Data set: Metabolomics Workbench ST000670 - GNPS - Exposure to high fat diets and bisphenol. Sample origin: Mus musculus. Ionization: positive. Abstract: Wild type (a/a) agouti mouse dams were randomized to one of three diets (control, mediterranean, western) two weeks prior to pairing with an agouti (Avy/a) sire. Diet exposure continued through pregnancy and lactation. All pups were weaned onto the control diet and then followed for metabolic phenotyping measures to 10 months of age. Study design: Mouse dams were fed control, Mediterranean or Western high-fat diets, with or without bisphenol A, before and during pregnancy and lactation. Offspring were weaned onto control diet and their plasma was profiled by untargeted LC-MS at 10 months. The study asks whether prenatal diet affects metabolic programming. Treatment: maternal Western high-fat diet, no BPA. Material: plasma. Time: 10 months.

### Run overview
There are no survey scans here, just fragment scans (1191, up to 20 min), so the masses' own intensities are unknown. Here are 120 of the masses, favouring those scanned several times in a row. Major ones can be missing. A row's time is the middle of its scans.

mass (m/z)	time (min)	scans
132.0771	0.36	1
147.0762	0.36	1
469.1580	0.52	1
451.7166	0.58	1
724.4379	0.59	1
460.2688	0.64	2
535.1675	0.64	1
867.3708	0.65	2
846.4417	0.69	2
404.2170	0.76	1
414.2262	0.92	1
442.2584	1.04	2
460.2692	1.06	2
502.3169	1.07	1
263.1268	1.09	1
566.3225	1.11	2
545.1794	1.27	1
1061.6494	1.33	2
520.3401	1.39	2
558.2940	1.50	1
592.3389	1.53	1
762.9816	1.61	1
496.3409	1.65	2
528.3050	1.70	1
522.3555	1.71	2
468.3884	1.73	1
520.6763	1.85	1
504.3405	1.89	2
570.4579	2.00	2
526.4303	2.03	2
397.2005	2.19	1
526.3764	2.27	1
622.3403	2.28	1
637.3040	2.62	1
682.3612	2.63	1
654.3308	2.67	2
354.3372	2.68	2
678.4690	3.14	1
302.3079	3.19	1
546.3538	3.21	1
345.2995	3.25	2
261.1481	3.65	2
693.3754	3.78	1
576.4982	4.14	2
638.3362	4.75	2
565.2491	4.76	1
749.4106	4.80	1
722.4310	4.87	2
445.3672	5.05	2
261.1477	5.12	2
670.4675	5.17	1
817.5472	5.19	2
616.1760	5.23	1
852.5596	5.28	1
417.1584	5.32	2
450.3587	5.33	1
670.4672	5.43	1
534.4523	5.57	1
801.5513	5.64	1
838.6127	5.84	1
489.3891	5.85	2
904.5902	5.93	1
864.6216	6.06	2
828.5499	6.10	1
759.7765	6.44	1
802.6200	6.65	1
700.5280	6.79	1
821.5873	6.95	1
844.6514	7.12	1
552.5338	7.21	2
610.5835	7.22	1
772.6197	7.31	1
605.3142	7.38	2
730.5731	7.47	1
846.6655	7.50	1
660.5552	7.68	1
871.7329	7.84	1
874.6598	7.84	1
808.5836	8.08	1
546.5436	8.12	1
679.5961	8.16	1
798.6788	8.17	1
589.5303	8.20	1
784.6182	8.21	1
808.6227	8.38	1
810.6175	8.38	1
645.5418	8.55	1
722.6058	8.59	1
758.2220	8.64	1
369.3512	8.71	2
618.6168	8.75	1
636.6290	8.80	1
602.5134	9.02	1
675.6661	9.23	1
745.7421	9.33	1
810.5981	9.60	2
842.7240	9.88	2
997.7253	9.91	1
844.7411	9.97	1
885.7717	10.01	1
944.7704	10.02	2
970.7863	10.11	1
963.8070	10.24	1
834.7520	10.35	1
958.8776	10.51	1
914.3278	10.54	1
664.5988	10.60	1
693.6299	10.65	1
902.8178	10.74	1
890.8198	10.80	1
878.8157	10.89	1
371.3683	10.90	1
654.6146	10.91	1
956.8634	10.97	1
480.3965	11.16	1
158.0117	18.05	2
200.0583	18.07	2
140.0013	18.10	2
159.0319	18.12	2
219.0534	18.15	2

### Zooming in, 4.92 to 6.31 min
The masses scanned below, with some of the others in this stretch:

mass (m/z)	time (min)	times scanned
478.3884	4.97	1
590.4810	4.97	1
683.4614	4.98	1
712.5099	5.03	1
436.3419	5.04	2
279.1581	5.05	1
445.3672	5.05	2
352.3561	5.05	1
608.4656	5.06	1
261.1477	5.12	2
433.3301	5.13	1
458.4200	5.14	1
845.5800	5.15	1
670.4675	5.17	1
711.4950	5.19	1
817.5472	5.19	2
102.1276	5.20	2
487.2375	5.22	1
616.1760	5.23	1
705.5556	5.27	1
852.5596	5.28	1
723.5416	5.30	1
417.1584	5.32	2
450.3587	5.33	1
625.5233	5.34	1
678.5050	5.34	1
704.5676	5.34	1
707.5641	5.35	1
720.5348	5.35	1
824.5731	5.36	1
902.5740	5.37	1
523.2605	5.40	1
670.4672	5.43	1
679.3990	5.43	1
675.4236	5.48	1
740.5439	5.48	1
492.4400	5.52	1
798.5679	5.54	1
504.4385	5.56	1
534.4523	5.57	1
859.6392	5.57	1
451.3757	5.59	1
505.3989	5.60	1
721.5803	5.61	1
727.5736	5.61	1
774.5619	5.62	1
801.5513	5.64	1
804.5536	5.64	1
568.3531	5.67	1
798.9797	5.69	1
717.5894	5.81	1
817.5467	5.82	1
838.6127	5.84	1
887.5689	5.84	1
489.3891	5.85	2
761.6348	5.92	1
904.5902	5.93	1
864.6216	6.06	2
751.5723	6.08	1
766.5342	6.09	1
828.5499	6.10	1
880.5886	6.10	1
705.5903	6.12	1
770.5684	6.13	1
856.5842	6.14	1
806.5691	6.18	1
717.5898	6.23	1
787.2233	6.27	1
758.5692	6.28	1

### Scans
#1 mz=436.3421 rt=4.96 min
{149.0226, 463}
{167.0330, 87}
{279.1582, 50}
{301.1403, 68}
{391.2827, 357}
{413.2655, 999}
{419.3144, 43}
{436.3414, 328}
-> Ion formula C26H46NO4+; adduct and structure open. This scan alone may not settle the call.

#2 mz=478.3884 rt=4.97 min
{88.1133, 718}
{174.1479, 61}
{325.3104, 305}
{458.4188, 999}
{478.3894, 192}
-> Ion formula C29H52NO4+; adduct and structure open. This scan alone may not settle the call.

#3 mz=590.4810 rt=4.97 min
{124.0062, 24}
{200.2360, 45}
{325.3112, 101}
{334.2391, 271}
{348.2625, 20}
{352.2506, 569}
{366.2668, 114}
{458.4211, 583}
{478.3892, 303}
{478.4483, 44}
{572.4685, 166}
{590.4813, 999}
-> Tentative composition C33H68NO5S+. This scan alone may not settle the call. (p = 0.72).
Possible structures for C33H67NO5S [M+H]+ (probability):
- 2-(hexadecanoylamino)-3-hydroxyheptadecane-1-sulfonic acid, CCCCCCCCCCCCCCCC(=O)NC(CS(=O)(=O)O)C(O)CCCCCCCCCCCCCC: 24%
- 3-hydroxy-2-(pentadecanoylamino)octadecane-1-sulfonic acid, CCCCCCCCCCCCCCCC(O)C(CS(=O)(=O)O)NC(=O)CCCCCCCCCCCCCC: 5%
- not listed: 71%
Peaks:
- 124.0062 C2H6NO3S+
- 200.2360 C13H30N+
- 325.3112 C21H41O2+
- 334.2391 C17H36NO3S+
- 352.2506 C17H38NO4S+
- 366.2668 C18H40NO4S+
- 458.4211 C27H56NO4+ (loss of C6H12OS)
- 478.3892 C26H56NO4S+ (loss of C7H12O)
- 572.4685 C33H66NO4S+ (loss of H2O)
- 590.4813 C33H68NO5S+ (precursor)

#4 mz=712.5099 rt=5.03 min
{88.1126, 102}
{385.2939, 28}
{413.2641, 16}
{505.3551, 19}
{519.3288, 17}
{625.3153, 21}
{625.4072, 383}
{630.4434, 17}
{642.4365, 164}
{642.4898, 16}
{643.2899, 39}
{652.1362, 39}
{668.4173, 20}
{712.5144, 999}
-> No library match. Tentative formulas, best first: C36H75NO10P+, score 0.20. Fragments with one fitting formula: 88.1126 C5H14N+.

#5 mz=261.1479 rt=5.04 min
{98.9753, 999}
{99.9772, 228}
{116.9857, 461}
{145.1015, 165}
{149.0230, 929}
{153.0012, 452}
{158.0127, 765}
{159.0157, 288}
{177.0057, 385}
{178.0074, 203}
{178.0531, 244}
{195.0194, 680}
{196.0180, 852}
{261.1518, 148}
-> Ion formula C16H21O3+; adduct and structure open. This ion alone may not settle the call. Much of the strong signal is not assigned to this ion.

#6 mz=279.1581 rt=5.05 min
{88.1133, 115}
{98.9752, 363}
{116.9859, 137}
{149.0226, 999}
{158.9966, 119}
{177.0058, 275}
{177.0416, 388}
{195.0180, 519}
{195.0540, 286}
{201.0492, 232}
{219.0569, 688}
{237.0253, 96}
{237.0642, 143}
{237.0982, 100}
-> C16H23O4+; most likely C16H22O4 as [M+H]+. No structure assigned.

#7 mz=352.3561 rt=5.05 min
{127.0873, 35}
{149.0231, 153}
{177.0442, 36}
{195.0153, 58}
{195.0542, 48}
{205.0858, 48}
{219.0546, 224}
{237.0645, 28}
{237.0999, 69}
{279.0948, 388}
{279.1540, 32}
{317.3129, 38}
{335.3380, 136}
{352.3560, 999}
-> Tentative composition C23H46NO+. This scan alone may not settle the call.

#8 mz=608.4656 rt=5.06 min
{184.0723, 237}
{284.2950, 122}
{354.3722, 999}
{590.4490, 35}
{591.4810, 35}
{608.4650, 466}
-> C32H67NO7P+; most likely C32H66NO7P as [M+H]+. No structure assigned. (p = 0.74).
Peaks:
- 184.0723 C5H15NO4P+
- 284.2950 C18H38NO+
- 354.3722 C23H48NO+
- 608.4650 C32H67NO7P+ (precursor)

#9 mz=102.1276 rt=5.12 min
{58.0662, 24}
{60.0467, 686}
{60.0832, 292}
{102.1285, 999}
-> Tentative composition C6H16N+.

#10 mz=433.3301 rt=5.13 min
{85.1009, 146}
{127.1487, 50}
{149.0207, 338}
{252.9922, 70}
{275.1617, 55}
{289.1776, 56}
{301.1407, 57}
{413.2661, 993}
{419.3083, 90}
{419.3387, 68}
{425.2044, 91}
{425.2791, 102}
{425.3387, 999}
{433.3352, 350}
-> Ion formula C27H45O4+; adduct and structure open. This scan alone may not settle the call. Much of the strong signal is not assigned to this ion.

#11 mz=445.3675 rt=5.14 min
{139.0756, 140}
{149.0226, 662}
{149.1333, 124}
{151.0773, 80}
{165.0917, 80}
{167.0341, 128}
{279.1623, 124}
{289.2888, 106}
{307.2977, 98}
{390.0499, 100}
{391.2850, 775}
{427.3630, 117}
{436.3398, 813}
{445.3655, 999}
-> Ion formula C29H49O3+; adduct and structure open. This scan alone may not settle the call.

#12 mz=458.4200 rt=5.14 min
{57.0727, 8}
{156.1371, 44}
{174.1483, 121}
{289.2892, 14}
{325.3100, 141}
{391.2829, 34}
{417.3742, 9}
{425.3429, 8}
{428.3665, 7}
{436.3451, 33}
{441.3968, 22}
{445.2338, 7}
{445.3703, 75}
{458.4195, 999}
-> Tentative composition C27H56NO4+. This scan alone may not settle the call. (p = 0.77).
Peaks:
- 156.1371 C9H18NO+
- 174.1483 C9H20NO2+
- 325.3100 C21H41O2+ (loss of C6H15NO2)
- 458.4195 C27H56NO4+ (precursor)

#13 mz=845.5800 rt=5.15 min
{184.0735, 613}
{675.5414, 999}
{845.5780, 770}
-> Probably PC 40:9, C48H78NO8P, as [M+NH4]+. (p = 0.72).
Peaks:
- 184.0735 C5H15NO4P+
- 845.5780 C48H82N2O8P+ (precursor)

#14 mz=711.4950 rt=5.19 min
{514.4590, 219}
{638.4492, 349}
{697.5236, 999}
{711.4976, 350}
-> Tentative composition C40H72O8P+. This ion alone may not settle the call. Much of the strong signal is not assigned to this ion.

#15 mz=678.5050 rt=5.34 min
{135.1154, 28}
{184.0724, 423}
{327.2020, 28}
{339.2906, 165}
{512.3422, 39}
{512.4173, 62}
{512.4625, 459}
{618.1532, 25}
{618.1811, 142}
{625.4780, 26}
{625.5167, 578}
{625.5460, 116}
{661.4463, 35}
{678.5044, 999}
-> PC 28:0, C36H72NO8P, [M+H]+; phosphatidylcholine by its class-specific fragments. Sum composition; the individual chains are not resolved.
Peaks:
- 135.1154 C10H15+
- 184.0724 C5H15NO4P+
- 339.2906 C21H39O3+
- 512.4625 C31H62NO4+ (loss of C5H11O4P)
- 625.4780 C33H70O8P+ (loss of C3H3N)
- 678.5044 C36H73NO8P+ (precursor)

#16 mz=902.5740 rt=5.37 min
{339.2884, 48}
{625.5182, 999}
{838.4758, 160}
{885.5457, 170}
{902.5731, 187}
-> C47H85NO13P+; most likely C47H81O13P as [M+NH4]+. No structure assigned. (p = 0.98).
Peaks:
- 339.2884 C21H39O3+
- 885.5457 C47H82O13P+ (loss of NH3)
- 902.5731 C47H85NO13P+ (precursor)

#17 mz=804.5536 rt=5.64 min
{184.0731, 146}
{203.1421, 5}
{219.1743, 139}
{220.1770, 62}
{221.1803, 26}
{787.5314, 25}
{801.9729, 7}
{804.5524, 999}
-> PC 38:7, C46H78NO8P, [M+H]+; phosphatidylcholine by its class-specific fragments. Sum composition; the individual chains are not resolved.
Peaks:
- 184.0731 C5H15NO4P+
- 219.1743 C15H23O+
- 787.5314 C46H76O8P+ (loss of NH3)
- 804.5524 C46H79NO8P+ (precursor)

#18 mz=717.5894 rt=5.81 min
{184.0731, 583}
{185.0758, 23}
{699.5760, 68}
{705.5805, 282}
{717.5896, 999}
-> sphingomyelin; SM 35:1;O2; C40H81N2O6P; [M+H]+.
Peaks:
- 184.0731 C5H15NO4P+
- 699.5760 C40H80N2O5P+ (loss of H2O)
- 717.5896 C40H82N2O6P+ (precursor)

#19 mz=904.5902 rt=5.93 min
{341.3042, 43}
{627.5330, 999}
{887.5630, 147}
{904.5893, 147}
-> C47H87NO13P+; most likely C47H83O13P as [M+NH4]+. No structure assigned. (p = 0.99).
Peaks:
- 341.3042 C21H41O3+
- 627.5330 C41H71O4+
- 887.5630 C47H84O13P+ (loss of NH3)
- 904.5893 C47H87NO13P+ (precursor)

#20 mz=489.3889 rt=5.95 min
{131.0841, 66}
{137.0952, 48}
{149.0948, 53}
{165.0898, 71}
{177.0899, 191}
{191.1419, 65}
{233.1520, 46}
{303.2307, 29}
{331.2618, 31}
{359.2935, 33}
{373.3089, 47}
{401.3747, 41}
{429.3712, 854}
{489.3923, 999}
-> Ion formula C31H53O4+; adduct and structure open. (p = 0.98).
Peaks:
- 131.0841 C10H11+
- 137.0952 C9H13O+
- 149.0948 C10H13O+
- 165.0898 C10H13O2+
- 177.0899 C11H13O2+
- 191.1419 C13H19O+
- 233.1520 C15H21O2+
- 373.3089 C25H41O2+ (loss of C6H12O2)
- 401.3747 C28H49O+ (loss of C3H4O3)
- 429.3712 C29H49O2+ (loss of C2H4O2)
- 489.3923 C31H53O4+ (precursor)

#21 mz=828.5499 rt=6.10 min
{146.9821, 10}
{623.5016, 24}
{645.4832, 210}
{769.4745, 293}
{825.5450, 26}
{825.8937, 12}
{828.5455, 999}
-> C46H80NNaO8P+; most likely C46H80NO8P as [M+Na]+. No structure assigned. (p = 0.91).
Peaks:
- 769.4745 C43H71NaO8P+ (loss of C3H9N)
- 828.5455 C46H80NNaO8P+ (precursor)

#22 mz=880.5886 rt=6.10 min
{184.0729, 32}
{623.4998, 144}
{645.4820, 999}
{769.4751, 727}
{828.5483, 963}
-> Tentative composition C45H87NO13P+. This scan alone may not settle the call. (p = 0.74).
Peaks:
- 623.4998 C34H72O7P+
- 645.4820 C36H70O7P+
- 828.5483 C45H81O11P+•

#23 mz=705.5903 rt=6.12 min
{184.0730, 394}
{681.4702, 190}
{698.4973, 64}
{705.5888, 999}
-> SM 34:0;O2, C39H81N2O6P, [M+H]+; sphingomyelin by its class-specific fragments. Only the total of carbons and double bonds is known.
Peaks:
- 184.0730 C5H15NO4P+
- 705.5888 C39H82N2O6P+ (precursor)

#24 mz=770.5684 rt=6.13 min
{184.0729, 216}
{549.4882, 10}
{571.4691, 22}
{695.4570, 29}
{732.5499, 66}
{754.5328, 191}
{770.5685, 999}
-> Tentative composition C43H81NO8P+. (p = 0.81).
Peaks:
- 184.0729 C5H15NO4P+
- 549.4882 C35H65O4+
- 571.4691 C37H63O4+
- 732.5499 C40H79NO8P+ (loss of C3H2)
- 754.5328 C42H77NO8P+ (loss of CH4)
- 770.5685 C43H81NO8P+ (precursor)

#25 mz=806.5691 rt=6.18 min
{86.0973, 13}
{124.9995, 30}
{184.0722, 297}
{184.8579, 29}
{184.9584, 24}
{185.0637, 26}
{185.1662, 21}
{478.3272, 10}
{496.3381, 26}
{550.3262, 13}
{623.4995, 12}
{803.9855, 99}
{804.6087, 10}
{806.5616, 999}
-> Appears at about the same time as scan 21, and the two masses fit one molecule, C46H80NO8P, as [M+Na]+ there and [M+H]+ here. Lipid: PC 38:6 (C46H80NO8P, [M+H]+). Sum composition; the individual chains are not resolved.
Peaks:
- 86.0973 C5H12N+
- 124.9995 C2H6O4P+
- 184.0722 C5H15NO4P+
- 550.3262 C30H49NO6P+
- 806.5616 C46H81NO8P+ (precursor)

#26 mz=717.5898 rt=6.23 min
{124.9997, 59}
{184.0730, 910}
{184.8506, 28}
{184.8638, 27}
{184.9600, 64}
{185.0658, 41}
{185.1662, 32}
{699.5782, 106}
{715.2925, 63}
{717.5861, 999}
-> [M+H]+ of SM 35:1;O2, C40H81N2O6P (rule-based lipid annotation). Only the total of carbons and double bonds is known.
Peaks:
- 124.9997 C2H6O4P+
- 184.0730 C5H15NO4P+
- 699.5782 C40H80N2O5P+ (loss of H2O)
- 717.5861 C40H82N2O6P+ (precursor)

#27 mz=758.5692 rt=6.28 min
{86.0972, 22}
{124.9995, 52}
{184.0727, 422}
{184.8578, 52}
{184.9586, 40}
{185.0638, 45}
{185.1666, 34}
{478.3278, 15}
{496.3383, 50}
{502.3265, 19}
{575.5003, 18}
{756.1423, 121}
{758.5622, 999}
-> Fragments are those of a phosphatidylcholine. Mass fits PC 34:2, C42H80NO8P, as [M+H]+. Only the total of carbons and double bonds is known.
Peaks:
- 86.0972 C5H12N+
- 124.9995 C2H6O4P+
- 184.0727 C5H15NO4P+
- 496.3383 C24H51NO7P+
- 502.3265 C26H49NO6P+
- 575.5003 C37H67O4+ (loss of C5H14NO4P)
- 758.5622 C42H81NO8P+ (precursor)

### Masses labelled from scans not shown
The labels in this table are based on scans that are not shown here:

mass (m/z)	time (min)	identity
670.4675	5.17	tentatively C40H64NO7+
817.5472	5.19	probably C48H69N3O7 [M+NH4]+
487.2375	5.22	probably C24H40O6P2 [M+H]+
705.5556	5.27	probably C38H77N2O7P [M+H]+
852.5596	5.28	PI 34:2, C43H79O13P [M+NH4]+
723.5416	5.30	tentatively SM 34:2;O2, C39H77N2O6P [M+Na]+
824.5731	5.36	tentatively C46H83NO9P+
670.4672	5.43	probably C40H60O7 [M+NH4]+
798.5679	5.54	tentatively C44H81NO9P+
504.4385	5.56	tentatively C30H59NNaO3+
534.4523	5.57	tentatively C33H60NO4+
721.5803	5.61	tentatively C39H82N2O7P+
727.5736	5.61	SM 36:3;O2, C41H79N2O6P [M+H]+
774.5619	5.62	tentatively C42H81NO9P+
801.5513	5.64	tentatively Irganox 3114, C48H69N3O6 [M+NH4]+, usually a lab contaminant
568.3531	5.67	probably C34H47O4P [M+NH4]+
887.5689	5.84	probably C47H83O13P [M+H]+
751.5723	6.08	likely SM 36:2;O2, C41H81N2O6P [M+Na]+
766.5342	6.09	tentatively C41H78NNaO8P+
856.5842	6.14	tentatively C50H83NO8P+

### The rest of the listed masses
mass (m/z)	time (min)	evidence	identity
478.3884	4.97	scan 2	probably C29H52NO4+
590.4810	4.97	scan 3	tentatively C33H68NO5S+
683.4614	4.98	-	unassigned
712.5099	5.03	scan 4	unassigned
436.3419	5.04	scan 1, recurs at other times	probably C26H46NO4+ (perhaps background, or a peak's tail)
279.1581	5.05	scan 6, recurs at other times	probably C16H22O4 [M+H]+ (perhaps background, or a peak's tail)
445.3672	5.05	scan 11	probably C29H49O3+
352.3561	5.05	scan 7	tentatively C23H46NO+
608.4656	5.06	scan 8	probably C32H66NO7P [M+H]+
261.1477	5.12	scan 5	probably C16H21O3+ (the spectrum may be mixed)
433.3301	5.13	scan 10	probably C27H45O4+ (the spectrum may be mixed)
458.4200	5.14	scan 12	tentatively C27H56NO4+
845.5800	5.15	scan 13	likely PC 40:9, C48H78NO8P [M+NH4]+
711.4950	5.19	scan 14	tentatively C40H72O8P+ (the spectrum may be mixed)
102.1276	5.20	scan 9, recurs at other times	tentatively C6H16N+ (perhaps background, or a peak's tail)
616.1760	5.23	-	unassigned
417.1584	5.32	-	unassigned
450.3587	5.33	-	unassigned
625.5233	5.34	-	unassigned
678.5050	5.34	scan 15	PC 28:0, C36H72NO8P [M+H]+
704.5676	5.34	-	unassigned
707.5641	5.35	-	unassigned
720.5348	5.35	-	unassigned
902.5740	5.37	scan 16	probably C47H81O13P [M+NH4]+
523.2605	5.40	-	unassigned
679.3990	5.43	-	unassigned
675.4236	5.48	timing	probably [M+Na]+ of the molecule that gives 670.4672 (C40H60O7)
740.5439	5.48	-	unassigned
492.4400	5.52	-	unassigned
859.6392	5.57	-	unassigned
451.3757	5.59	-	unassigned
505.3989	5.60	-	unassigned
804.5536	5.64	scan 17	PC 38:7, C46H78NO8P [M+H]+
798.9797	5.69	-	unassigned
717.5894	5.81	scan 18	SM 35:1;O2, C40H81N2O6P [M+H]+
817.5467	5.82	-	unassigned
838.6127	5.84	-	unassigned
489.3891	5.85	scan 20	C31H53O4+
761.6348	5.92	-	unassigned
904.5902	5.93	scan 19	probably C47H83O13P [M+NH4]+
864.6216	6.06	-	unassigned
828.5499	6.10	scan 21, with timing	probably [M+Na]+ of the molecule that gives 806.5691 (PC 38:6)
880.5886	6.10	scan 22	tentatively C45H87NO13P+
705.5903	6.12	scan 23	SM 34:0;O2, C39H81N2O6P [M+H]+
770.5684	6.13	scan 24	tentatively C43H81NO8P+
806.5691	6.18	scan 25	PC 38:6, C46H80NO8P [M+H]+
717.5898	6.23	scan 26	SM 35:1;O2, C40H81N2O6P [M+H]+
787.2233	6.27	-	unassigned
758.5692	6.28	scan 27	PC 34:2, C42H80NO8P [M+H]+

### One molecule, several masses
- At 5.43 min, 2 masses probably come from one molecule, C40H60O7: 670.4672 [M+NH4]+ and 675.4236 [M+Na]+.
- At 6.18 min, 2 masses probably come from one molecule, PC 38:6 (C46H80NO8P): 806.5691 [M+H]+ and 828.5499 [M+Na]+.